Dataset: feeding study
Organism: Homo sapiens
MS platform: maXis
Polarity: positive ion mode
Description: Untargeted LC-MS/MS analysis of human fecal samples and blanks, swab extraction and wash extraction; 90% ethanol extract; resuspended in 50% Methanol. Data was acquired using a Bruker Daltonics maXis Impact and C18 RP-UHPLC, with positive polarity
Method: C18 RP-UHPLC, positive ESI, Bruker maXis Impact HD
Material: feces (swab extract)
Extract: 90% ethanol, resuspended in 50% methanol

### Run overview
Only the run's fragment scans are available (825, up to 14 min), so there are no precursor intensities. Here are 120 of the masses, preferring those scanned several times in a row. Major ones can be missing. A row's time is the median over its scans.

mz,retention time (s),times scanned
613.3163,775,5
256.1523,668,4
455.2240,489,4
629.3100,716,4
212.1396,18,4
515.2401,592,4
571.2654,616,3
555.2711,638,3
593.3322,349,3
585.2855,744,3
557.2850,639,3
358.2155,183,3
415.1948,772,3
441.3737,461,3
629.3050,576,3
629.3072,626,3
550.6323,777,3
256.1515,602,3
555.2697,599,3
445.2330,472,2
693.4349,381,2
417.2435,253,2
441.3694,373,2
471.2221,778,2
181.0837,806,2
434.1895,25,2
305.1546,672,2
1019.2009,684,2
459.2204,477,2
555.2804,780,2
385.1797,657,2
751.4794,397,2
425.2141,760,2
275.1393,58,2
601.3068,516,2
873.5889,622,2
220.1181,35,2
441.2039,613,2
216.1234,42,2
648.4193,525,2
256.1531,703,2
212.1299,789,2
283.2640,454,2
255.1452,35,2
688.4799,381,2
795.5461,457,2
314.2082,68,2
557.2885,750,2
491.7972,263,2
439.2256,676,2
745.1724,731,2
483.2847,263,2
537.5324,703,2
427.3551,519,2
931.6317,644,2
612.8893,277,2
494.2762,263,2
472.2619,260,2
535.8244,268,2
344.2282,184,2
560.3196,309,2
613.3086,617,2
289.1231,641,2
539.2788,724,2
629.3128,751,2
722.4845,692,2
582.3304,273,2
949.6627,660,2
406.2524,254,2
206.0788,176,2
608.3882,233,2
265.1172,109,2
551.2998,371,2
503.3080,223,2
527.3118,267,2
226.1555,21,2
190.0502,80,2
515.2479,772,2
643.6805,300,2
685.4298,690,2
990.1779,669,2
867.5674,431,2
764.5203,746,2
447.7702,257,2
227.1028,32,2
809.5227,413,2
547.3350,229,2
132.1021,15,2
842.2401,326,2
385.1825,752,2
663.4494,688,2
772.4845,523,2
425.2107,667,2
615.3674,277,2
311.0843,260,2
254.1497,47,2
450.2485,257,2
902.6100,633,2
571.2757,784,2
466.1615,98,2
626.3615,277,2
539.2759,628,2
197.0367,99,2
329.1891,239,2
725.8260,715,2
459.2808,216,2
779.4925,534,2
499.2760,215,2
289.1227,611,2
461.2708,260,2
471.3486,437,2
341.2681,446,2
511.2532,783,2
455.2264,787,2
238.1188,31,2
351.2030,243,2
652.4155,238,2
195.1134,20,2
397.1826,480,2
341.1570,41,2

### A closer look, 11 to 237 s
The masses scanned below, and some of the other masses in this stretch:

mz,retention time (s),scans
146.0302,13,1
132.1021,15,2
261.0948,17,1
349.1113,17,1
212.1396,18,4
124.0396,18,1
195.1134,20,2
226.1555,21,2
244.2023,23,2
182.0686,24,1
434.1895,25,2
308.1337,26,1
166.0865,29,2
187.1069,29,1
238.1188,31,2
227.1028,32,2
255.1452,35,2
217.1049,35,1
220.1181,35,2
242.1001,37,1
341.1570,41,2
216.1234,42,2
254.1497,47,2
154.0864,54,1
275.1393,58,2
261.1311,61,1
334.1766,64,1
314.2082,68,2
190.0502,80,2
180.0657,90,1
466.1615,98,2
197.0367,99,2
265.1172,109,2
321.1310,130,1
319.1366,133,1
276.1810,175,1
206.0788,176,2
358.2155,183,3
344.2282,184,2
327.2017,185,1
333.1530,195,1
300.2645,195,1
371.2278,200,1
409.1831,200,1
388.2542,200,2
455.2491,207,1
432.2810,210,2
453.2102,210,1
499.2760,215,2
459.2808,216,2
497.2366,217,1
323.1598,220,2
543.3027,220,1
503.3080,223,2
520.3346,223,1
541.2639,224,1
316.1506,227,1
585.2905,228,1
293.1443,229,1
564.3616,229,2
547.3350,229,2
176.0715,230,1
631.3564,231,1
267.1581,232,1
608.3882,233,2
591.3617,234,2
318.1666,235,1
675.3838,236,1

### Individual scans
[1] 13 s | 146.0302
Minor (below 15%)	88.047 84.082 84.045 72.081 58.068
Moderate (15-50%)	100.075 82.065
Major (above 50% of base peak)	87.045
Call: No formula scored well. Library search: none.

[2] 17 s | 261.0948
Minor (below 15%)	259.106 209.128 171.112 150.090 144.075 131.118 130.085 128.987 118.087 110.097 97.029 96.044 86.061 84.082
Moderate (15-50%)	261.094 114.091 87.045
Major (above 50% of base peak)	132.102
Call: Small ions: 87.045 C4H7O2+, 84.082 C5H10N+. No formula scored well. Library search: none.

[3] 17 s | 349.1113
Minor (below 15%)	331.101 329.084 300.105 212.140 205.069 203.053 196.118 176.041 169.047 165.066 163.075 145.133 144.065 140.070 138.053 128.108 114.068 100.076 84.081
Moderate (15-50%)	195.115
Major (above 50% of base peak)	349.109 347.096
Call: Precursor loses H2O to 331.101, C6H10O4 to 203.053, C6H12O6 to 169.047. Small ions: 84.081 C5H10N+. Tentative formulas, best first: C13H18N4NaO6+ 0.10. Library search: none.

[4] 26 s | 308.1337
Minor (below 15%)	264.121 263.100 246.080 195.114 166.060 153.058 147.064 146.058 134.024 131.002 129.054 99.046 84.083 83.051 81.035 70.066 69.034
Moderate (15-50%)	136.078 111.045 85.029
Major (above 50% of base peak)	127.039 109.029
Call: Small ions: 99.046 C5H7O2+, 83.051 C5H7O+, 70.066 C4H8N+. No formula scored well. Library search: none.

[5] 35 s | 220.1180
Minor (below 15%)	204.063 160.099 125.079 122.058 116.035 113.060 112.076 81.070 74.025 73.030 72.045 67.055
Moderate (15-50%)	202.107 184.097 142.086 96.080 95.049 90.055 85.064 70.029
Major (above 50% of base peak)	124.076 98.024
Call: [M+H]+ of C9H17NO5. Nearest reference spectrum pantothenic acid, CC(C)(CO)C(O)C(=O)NCCC(=O)O; the fit is partial, so an isomer is as likely.
Peaks:
- 67.055 C5H7+ (loss of C4H11NO5)
- 70.029 C3H4NO+ (loss of C6H14O4)
- 72.045 C3H6NO+ (loss of C6H12O4)
- 73.030 C3H5O2+ (loss of C6H13NO3)
- 74.025 C2H4NO2+ (loss of C7H14O3)
- 81.070 C6H9+ (loss of C3H9NO5)
- 85.064 C5H9O+ (loss of C4H9NO4)
- 90.055 C3H8NO2+ (loss of C6H10O3)
- 95.049 C6H7O+
- 96.080 C6H10N+ (loss of C3H8O5)
- 98.024 C4H4NO2+
- 112.076 C6H10NO+ (loss of C3H8O4)
- 113.060 C6H9O2+ (loss of C3H9NO3)
- 116.035 C4H6NO3+ (loss of C5H12O2)
- 124.076 C7H10NO+
- 142.086 C7H12NO2+ (loss of C2H6O3)
- 160.099 C7H14NO3+ (loss of C2H4O2)
- 184.097 C9H14NO3+ (loss of 2 H2O)
- 202.107 C9H16NO4+ (loss of H2O)

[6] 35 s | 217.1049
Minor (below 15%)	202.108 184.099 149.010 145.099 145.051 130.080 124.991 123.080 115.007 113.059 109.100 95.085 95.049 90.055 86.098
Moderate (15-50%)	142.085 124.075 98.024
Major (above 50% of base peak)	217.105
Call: No formula scored well. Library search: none.

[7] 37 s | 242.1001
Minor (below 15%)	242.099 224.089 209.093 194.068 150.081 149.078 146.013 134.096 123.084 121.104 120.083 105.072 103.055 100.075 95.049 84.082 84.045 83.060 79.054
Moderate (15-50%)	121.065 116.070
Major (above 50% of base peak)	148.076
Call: Appears at about the same time as scan 5, and together they fit one molecule, C9H17NO5, as [M+H]+ there and [M+Na]+ here. Without that clue: Small ions: 116.070 C5H10NO2+, 103.055 C8H7+, 84.082 C5H10N+, 84.045 C4H6NO+. Tentative formulas, best first: C9H17NNaO5+ 0.13. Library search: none.

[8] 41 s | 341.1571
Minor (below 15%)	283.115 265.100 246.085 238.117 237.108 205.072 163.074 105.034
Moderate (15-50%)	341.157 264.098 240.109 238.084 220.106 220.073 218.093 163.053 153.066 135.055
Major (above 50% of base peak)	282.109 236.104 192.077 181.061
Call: No formula scored well. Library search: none.

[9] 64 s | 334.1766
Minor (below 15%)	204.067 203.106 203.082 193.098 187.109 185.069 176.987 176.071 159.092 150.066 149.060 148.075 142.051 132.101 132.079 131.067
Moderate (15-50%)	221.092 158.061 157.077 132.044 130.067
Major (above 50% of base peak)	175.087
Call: Likely formula C17H23N3O4 ([M+H]+, ion C17H24N3O4+). Confidence 0.78.
Peaks:
- 130.067 C9H8N+
- 132.044 C8H6NO+
- 132.101 C6H14NO2+
- 142.051 C6H8NO3+ (loss of C11H16N2O)
- 148.075 C9H10NO+ (loss of C8H14N2O3)
- 149.060 C9H9O2+ (loss of C8H15N3O2)
- 157.077 C10H9N2+ (loss of C7H15NO4)
- 158.061 C10H8NO+ (loss of C7H16N2O3)
- 159.092 C10H11N2+ (loss of C7H13NO4)
- 175.087 C10H11N2O+ (loss of C7H13NO3)
- 176.071 C10H10NO2+ (loss of C7H14N2O2)
- 187.109 C8H15N2O3+ (loss of C9H9NO)
- 193.098 C10H13N2O2+ (loss of C7H11NO2)
- 203.082 C11H11N2O2+ (loss of C6H13NO2)
- 203.106 C13H15O2+ (loss of C4H9N3O2)
- 204.067 C11H10NO3+ (loss of C6H14N2O)
- 221.092 C11H13N2O3+ (loss of C6H11NO)
Possible structures for C17H23N3O4 [M+H]+ (probability):
- CC(C)CC(NC(=O)C(N)CC1C(=O)Nc2ccccc21)C(=O)O, p=11%
- CC(C)CC(N)C(=O)NC(CC1C(=O)Nc2ccccc21)C(=O)O (in silico), p=4%
- none of these, p=85%

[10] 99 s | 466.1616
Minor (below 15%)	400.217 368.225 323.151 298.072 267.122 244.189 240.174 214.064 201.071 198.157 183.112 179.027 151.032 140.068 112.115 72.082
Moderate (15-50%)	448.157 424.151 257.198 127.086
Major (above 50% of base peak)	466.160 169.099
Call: Precursor loses C2H2O to 424.151. Small ions: 72.082 C4H10N+. No formula scored well. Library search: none.

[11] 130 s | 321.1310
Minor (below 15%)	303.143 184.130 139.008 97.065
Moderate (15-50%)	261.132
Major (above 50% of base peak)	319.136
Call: Ion formula probably C12H26KO7+. This ion alone may not settle the call. Some main peaks are unassigned, so the spectrum may be mixed.

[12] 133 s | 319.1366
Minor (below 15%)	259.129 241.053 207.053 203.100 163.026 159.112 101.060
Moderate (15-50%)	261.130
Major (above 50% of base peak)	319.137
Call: Ion formula probably C12H24NaO8+. Confidence 0.61.
Peaks:
- 101.060 C5H9O2+
- 261.130 C10H22NaO6+ (loss of C2H2O2)
- 319.137 precursor

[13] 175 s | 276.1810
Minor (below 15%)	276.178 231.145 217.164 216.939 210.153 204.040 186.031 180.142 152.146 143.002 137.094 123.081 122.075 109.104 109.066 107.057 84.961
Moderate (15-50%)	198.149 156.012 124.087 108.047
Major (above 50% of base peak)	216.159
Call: Precursor loses C2H4O2 to 216.159. Tentative formulas, best first: C13H26NO5+ 0.37. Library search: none.

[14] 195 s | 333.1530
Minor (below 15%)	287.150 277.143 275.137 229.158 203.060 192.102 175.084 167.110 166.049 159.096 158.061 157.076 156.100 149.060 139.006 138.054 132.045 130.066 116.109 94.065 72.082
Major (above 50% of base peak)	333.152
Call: Small ions: 116.109 C6H14NO+, 72.082 C4H10N+. No formula scored well. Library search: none.

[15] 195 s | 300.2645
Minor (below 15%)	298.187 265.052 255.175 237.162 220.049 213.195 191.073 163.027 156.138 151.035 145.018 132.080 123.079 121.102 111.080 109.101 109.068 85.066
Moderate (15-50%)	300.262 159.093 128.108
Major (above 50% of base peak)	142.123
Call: Small ions: 121.102 C9H13+, 85.066 C5H9O+. Tentative formulas, best first: C16H34N3O2+ 0.15. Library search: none.

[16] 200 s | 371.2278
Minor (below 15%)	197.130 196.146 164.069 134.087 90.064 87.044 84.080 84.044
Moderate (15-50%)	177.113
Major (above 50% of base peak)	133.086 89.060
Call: Likely Octaethylene glycol, OCCOCCOCCOCCOCCOCCOCCOCCO (C16H34O9, [M+H]+). Confidence 0.88. Class: Organooxygen compounds.
Peaks:
- 87.044 C4H7O2+
- 89.060 C4H9O2+ (piece *CCOCCO)
- 133.086 C6H13O3+ (piece *CCOCCOCCO)
- 177.113 C8H17O4+ (piece *CCOCCOCCOCCO)
Possible structures for C16H34O9 [M+H]+ (probability):
- Octaethylene glycol, OCCOCCOCCOCCOCCOCCOCCOCCO, p=88%
- none of these, p=12%

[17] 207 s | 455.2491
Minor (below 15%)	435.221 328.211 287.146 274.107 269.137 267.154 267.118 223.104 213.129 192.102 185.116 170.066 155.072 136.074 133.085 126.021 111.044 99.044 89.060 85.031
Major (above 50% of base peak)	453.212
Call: The ion is C20H39O11+. A better scan would help confirm this. Some main peaks are unassigned, so the spectrum may be mixed.

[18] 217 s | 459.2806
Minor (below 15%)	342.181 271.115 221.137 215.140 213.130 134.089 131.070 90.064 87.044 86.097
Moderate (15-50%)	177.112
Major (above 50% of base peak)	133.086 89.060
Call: Likely decaethylene glycol, OCCOCCOCCOCCOCCOCCOCCOCCOCCOCCO (C20H42O11, [M+H]+). Confidence 0.87.
Peaks:
- 87.044 C4H7O2+
- 89.060 C4H9O2+ (piece *CCOCCO)
- 133.086 C6H13O3+ (piece *CCOCCOCCO)
- 177.112 C8H17O4+ (piece *CCOCCOCCOCCO)
- 221.137 C10H21O5+ (piece *CCOCCOCCOCCOCCO)
Possible structures for C20H42O11 [M+H]+ (probability):
- decaethylene glycol, OCCOCCOCCOCCOCCOCCOCCOCCOCCOCCO, p=87%
- none of these, p=13%

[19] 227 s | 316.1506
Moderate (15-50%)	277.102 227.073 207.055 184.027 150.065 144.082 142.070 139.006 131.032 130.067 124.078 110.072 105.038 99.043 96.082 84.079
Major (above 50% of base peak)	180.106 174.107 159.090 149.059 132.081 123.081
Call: Small ions: 96.082 C6H10N+, 84.079 C5H10N+. Possible markers: 84.079 (lysine or pipecolate immonium). No formula scored well. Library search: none.

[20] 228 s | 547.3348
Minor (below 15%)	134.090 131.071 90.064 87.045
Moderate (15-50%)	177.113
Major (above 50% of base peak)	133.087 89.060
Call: Likely dodecaethylene glycol, OCCOCCOCCOCCOCCOCCOCCOCCOCCOCCOCCOCCO (C24H50O13, [M+H]+). Confidence 0.83.
Peaks:
- 87.045 C4H7O2+
- 89.060 C4H9O2+ (piece *CCOCCO)
- 131.071 C6H11O3+
- 133.087 C6H13O3+ (piece *CCOCCOCCO)
- 177.113 C8H17O4+ (piece *CCOCCOCCOCCO)
Possible structures for C24H50O13 [M+H]+ (probability):
- dodecaethylene glycol, OCCOCCOCCOCCOCCOCCOCCOCCOCCOCCOCCOCCO, p=83%
- none of these, p=17%

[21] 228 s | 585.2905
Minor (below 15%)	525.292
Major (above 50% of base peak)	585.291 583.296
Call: Elutes with scan 20, and the two masses fit one molecule, C24H50O13, as [M+H]+ there and [M+K]+ here. So this ion is probably C24H50KO13+.

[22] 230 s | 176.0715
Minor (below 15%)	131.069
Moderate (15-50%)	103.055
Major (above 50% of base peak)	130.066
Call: Likely Indole-3-acetic acid, O=C(O)Cc1c[nH]c2ccccc12 (C10H9NO2, [M+H]+). Confidence 0.71.
Peaks:
- 103.055 C8H7+ (loss of C2H3NO2)
- 130.066 C9H8N+ indolylmethyl (quinolinium)
Possible structures for C10H9NO2 [M+H]+ (probability):
- Indole-3-acetic acid, O=C(O)Cc1c[nH]c2ccccc12, p=71%
- none of these, p=29%

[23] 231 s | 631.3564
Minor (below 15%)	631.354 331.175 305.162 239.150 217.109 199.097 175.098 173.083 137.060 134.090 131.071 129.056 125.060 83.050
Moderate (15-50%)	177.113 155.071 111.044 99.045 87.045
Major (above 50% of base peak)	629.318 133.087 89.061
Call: Likely formula C28H54O15 ([M+H]+, ion C28H55O15+). Confidence 0.74.
Peaks:
- 83.050 C5H7O+
- 87.045 C4H7O2+
- 89.061 C4H9O2+
- 99.045 C5H7O2+
- 111.044 C6H7O2+
- 125.060 C7H9O2+
- 129.056 C6H9O3+
- 131.071 C6H11O3+
- 133.087 C6H13O3+
- 137.060 C8H9O2+
- 155.071 C8H11O3+
- 173.083 C8H13O4+
- 175.098 C8H15O4+
- 177.113 C8H17O4+
- 199.097 C10H15O4+
- 217.109 C10H17O5+
- 239.150 C10H23O6+
- 305.162 C14H25O7+
- 331.175 C16H27O7+
- 631.354 precursor
Possible structures for C28H54O15 [M+H]+ (probability):
- OCCOCCOCCOCCOCCOCCOC1COC2C(OCCOCCOCCOCCOCCO)COC12 (in silico), p=5%
- O=C(O)CCCCC(=O)OCCOCCOCCOCCOCCOCCOCCOCCOCCOCCOCCO, p=4%
- O=C(CCCCC(=O)OCCOCCOCCOCCOCCOCCO)OCCOCCOCCOCCOCCO (in silico), p=3%
- none of these, p=88%

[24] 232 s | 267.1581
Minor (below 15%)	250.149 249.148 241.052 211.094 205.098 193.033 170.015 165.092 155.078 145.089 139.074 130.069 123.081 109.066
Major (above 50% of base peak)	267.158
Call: The ion is C15H23O4+. A better scan would help confirm this. Confidence 0.92.
Peaks:
- 109.066 C7H9O+ (loss of C8H14O3)
- 123.081 C8H11O+ (loss of C7H12O3)
- 139.074 C8H11O2+ (loss of C7H12O2)
- 165.092 C10H13O2+ (loss of C5H10O2)
- 249.148 C15H21O3+ (loss of H2O)
- 267.158 precursor

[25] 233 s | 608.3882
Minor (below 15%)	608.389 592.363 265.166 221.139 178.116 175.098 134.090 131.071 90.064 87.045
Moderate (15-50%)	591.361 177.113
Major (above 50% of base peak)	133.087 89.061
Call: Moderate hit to HO-PEG13-OH, OCCOCCOCCOCCOCCOCCOCCOCCOCCOCCOCCOCCOCCO; C26H54O14 as [M+NH4]+. The formula is firmer than the structure.
Peaks:
- 87.045 C4H7O2+
- 89.061 C4H9O2+
- 133.087 C6H13O3+
- 177.113 C8H17O4+
- 221.139 C10H21O5+
- 265.166 C12H25O6+
- 608.389 precursor

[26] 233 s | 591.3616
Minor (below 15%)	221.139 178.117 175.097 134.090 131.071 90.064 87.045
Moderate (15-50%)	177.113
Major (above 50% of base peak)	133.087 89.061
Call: Comes out with scan 25, and the two masses fit one molecule, C26H54O14, as [M+NH4]+ there and [M+H]+ here. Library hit: HO-PEG13-OH; C26H54O14; [M+H]+; OCCOCCOCCOCCOCCOCCOCCOCCOCCOCCOCCOCCOCCO.
Peaks:
- 87.045 C4H7O2+
- 89.061 C4H9O2+ (piece *CCOCCO)
- 131.071 C6H11O3+
- 133.087 C6H13O3+ (piece *CCOCCOCCO)
- 175.097 C8H15O4+
- 177.113 C8H17O4+ (piece *CCOCCOCCOCCO)
- 221.139 C10H21O5+ (piece *CCOCCOCCOCCOCCO)

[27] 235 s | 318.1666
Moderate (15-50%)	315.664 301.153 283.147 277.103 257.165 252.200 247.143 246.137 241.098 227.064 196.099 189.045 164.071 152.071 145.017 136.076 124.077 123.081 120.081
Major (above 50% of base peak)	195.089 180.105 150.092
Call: Ion formula probably C16H25NNaO4+. This ion alone may not settle the call.

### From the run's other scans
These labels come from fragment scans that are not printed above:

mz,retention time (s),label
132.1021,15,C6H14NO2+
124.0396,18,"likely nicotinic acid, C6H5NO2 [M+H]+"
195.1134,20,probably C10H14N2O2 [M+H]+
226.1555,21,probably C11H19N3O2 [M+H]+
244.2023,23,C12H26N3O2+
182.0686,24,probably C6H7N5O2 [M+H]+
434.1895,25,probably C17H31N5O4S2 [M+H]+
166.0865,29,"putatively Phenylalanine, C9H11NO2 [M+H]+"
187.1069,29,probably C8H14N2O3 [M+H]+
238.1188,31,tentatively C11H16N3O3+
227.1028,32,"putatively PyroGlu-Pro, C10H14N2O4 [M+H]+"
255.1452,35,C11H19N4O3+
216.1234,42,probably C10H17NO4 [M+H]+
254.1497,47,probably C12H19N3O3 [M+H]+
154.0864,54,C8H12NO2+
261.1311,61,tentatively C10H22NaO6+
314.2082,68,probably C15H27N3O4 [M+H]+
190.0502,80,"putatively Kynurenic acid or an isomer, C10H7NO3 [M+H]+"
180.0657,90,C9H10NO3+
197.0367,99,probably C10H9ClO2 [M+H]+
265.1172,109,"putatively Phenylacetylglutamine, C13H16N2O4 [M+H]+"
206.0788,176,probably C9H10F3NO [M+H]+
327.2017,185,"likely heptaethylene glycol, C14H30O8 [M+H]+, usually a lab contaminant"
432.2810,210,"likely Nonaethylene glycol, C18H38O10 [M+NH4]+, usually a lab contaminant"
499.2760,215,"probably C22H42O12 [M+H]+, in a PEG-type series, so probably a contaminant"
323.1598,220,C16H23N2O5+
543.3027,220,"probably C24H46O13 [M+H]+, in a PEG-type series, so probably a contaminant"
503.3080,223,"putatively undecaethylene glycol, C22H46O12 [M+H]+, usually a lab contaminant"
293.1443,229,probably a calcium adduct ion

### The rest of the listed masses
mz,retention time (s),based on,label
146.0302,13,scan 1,unassigned
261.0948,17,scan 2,unassigned
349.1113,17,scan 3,unassigned
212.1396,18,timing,probably [M+NH4]+ of the molecule that gives 195.1134 (C10H14N2O2)
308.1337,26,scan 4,unassigned
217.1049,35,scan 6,unassigned
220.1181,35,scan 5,"tentatively pantothenic acid or an isomer, C9H17NO5 [M+H]+"
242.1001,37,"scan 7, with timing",probably [M+Na]+ of the molecule that gives 220.1181 (tentatively pantothenic acid or an isomer)
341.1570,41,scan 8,unassigned
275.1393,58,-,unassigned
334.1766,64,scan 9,probably C17H23N3O4 [M+H]+
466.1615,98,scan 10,unassigned
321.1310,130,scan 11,tentatively C12H26KO7+ (the spectrum may be mixed)
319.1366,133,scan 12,tentatively C12H24NaO8+
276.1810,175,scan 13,unassigned
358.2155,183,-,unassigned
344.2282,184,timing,"probably [M+NH4]+ of the molecule that gives 327.2017 (likely heptaethylene glycol), usually a lab contaminant"
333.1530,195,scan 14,unassigned
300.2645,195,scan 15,unassigned
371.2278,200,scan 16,"likely Octaethylene glycol, C16H34O9 [M+H]+, usually a lab contaminant"
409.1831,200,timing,"probably [M+K]+ of the molecule that gives 371.2278 (likely Octaethylene glycol), usually a lab contaminant"
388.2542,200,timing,"probably [M+NH4]+ of the molecule that gives 371.2278 (likely Octaethylene glycol), usually a lab contaminant"
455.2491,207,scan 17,"probably C20H39O11+ (the spectrum may be mixed), in a PEG-type series, so probably a contaminant"
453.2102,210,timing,"probably [M+K]+ of the molecule that gives 432.2810 (likely Nonaethylene glycol), usually a lab contaminant"
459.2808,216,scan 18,"likely decaethylene glycol, C20H42O11 [M+H]+, usually a lab contaminant"
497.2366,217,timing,"probably [M+K]+ of the molecule that gives 459.2808 (likely decaethylene glycol), usually a lab contaminant"
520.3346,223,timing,"probably [M+NH4]+ of the molecule that gives 503.3080 (putatively undecaethylene glycol), usually a lab contaminant"
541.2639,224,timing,"probably [M+K]+ of the molecule that gives 503.3080 (putatively undecaethylene glycol), usually a lab contaminant"
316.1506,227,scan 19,unassigned
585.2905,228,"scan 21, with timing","probably [M+K]+ of the molecule that gives 547.3350 (likely dodecaethylene glycol), usually a lab contaminant"
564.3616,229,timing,"probably [M+NH4]+ of the molecule that gives 547.3350 (likely dodecaethylene glycol), usually a lab contaminant"
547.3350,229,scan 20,"likely dodecaethylene glycol, C24H50O13 [M+H]+, usually a lab contaminant"
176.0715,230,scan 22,"likely Indole-3-acetic acid, C10H9NO2 [M+H]+"
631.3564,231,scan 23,"probably C28H54O15 [M+H]+, in a PEG-type series, so probably a contaminant"
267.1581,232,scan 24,probably C15H23O4+
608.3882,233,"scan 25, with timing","probably [M+NH4]+ of the molecule that gives 591.3617 (putatively HO-PEG13-OH), usually a lab contaminant"
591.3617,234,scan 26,"putatively HO-PEG13-OH, C26H54O14 [M+H]+, usually a lab contaminant"
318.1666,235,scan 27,tentatively C16H25NNaO4+
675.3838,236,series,"likely an ethoxylated polymer, in a series 44.026 Da apart in neutral mass"

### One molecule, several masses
- At 20 s, 2 masses probably come from one molecule, C10H14N2O2: 195.1134 [M+H]+ and 212.1396 [M+NH4]+.
- At 35 s, 2 masses probably come from one molecule, tentatively pantothenic acid or an isomer (C9H17NO5): 220.1181 [M+H]+ and 242.1001 [M+Na]+.
- At 185 s, 2 masses probably come from one molecule, likely heptaethylene glycol (C14H30O8), usually a lab contaminant: 327.2017 [M+H]+ and 344.2282 [M+NH4]+.
- At 200 s, 3 masses probably come from one molecule, likely Octaethylene glycol (C16H34O9), usually a lab contaminant: 371.2278 [M+H]+, 388.2542 [M+NH4]+ and 409.1831 [M+K]+.
- At 210 s, 2 masses probably come from one molecule, likely Nonaethylene glycol (C18H38O10), usually a lab contaminant: 432.2810 [M+NH4]+ and 453.2102 [M+K]+.
- At 216 s, 2 masses probably come from one molecule, likely decaethylene glycol (C20H42O11), usually a lab contaminant: 459.2808 [M+H]+ and 497.2366 [M+K]+.
- At 223 s, 3 masses probably come from one molecule, putatively undecaethylene glycol (C22H46O12), usually a lab contaminant: 503.3080 [M+H]+, 520.3346 [M+NH4]+ and 541.2639 [M+K]+.
- At 229 s, 3 masses probably come from one molecule, likely dodecaethylene glycol (C24H50O13), usually a lab contaminant: 547.3350 [M+H]+, 564.3616 [M+NH4]+ and 585.2905 [M+K]+.
- At 234 s, 2 masses probably come from one molecule, putatively HO-PEG13-OH (C26H54O14), usually a lab contaminant: 591.3617 [M+H]+ and 608.3882 [M+NH4]+.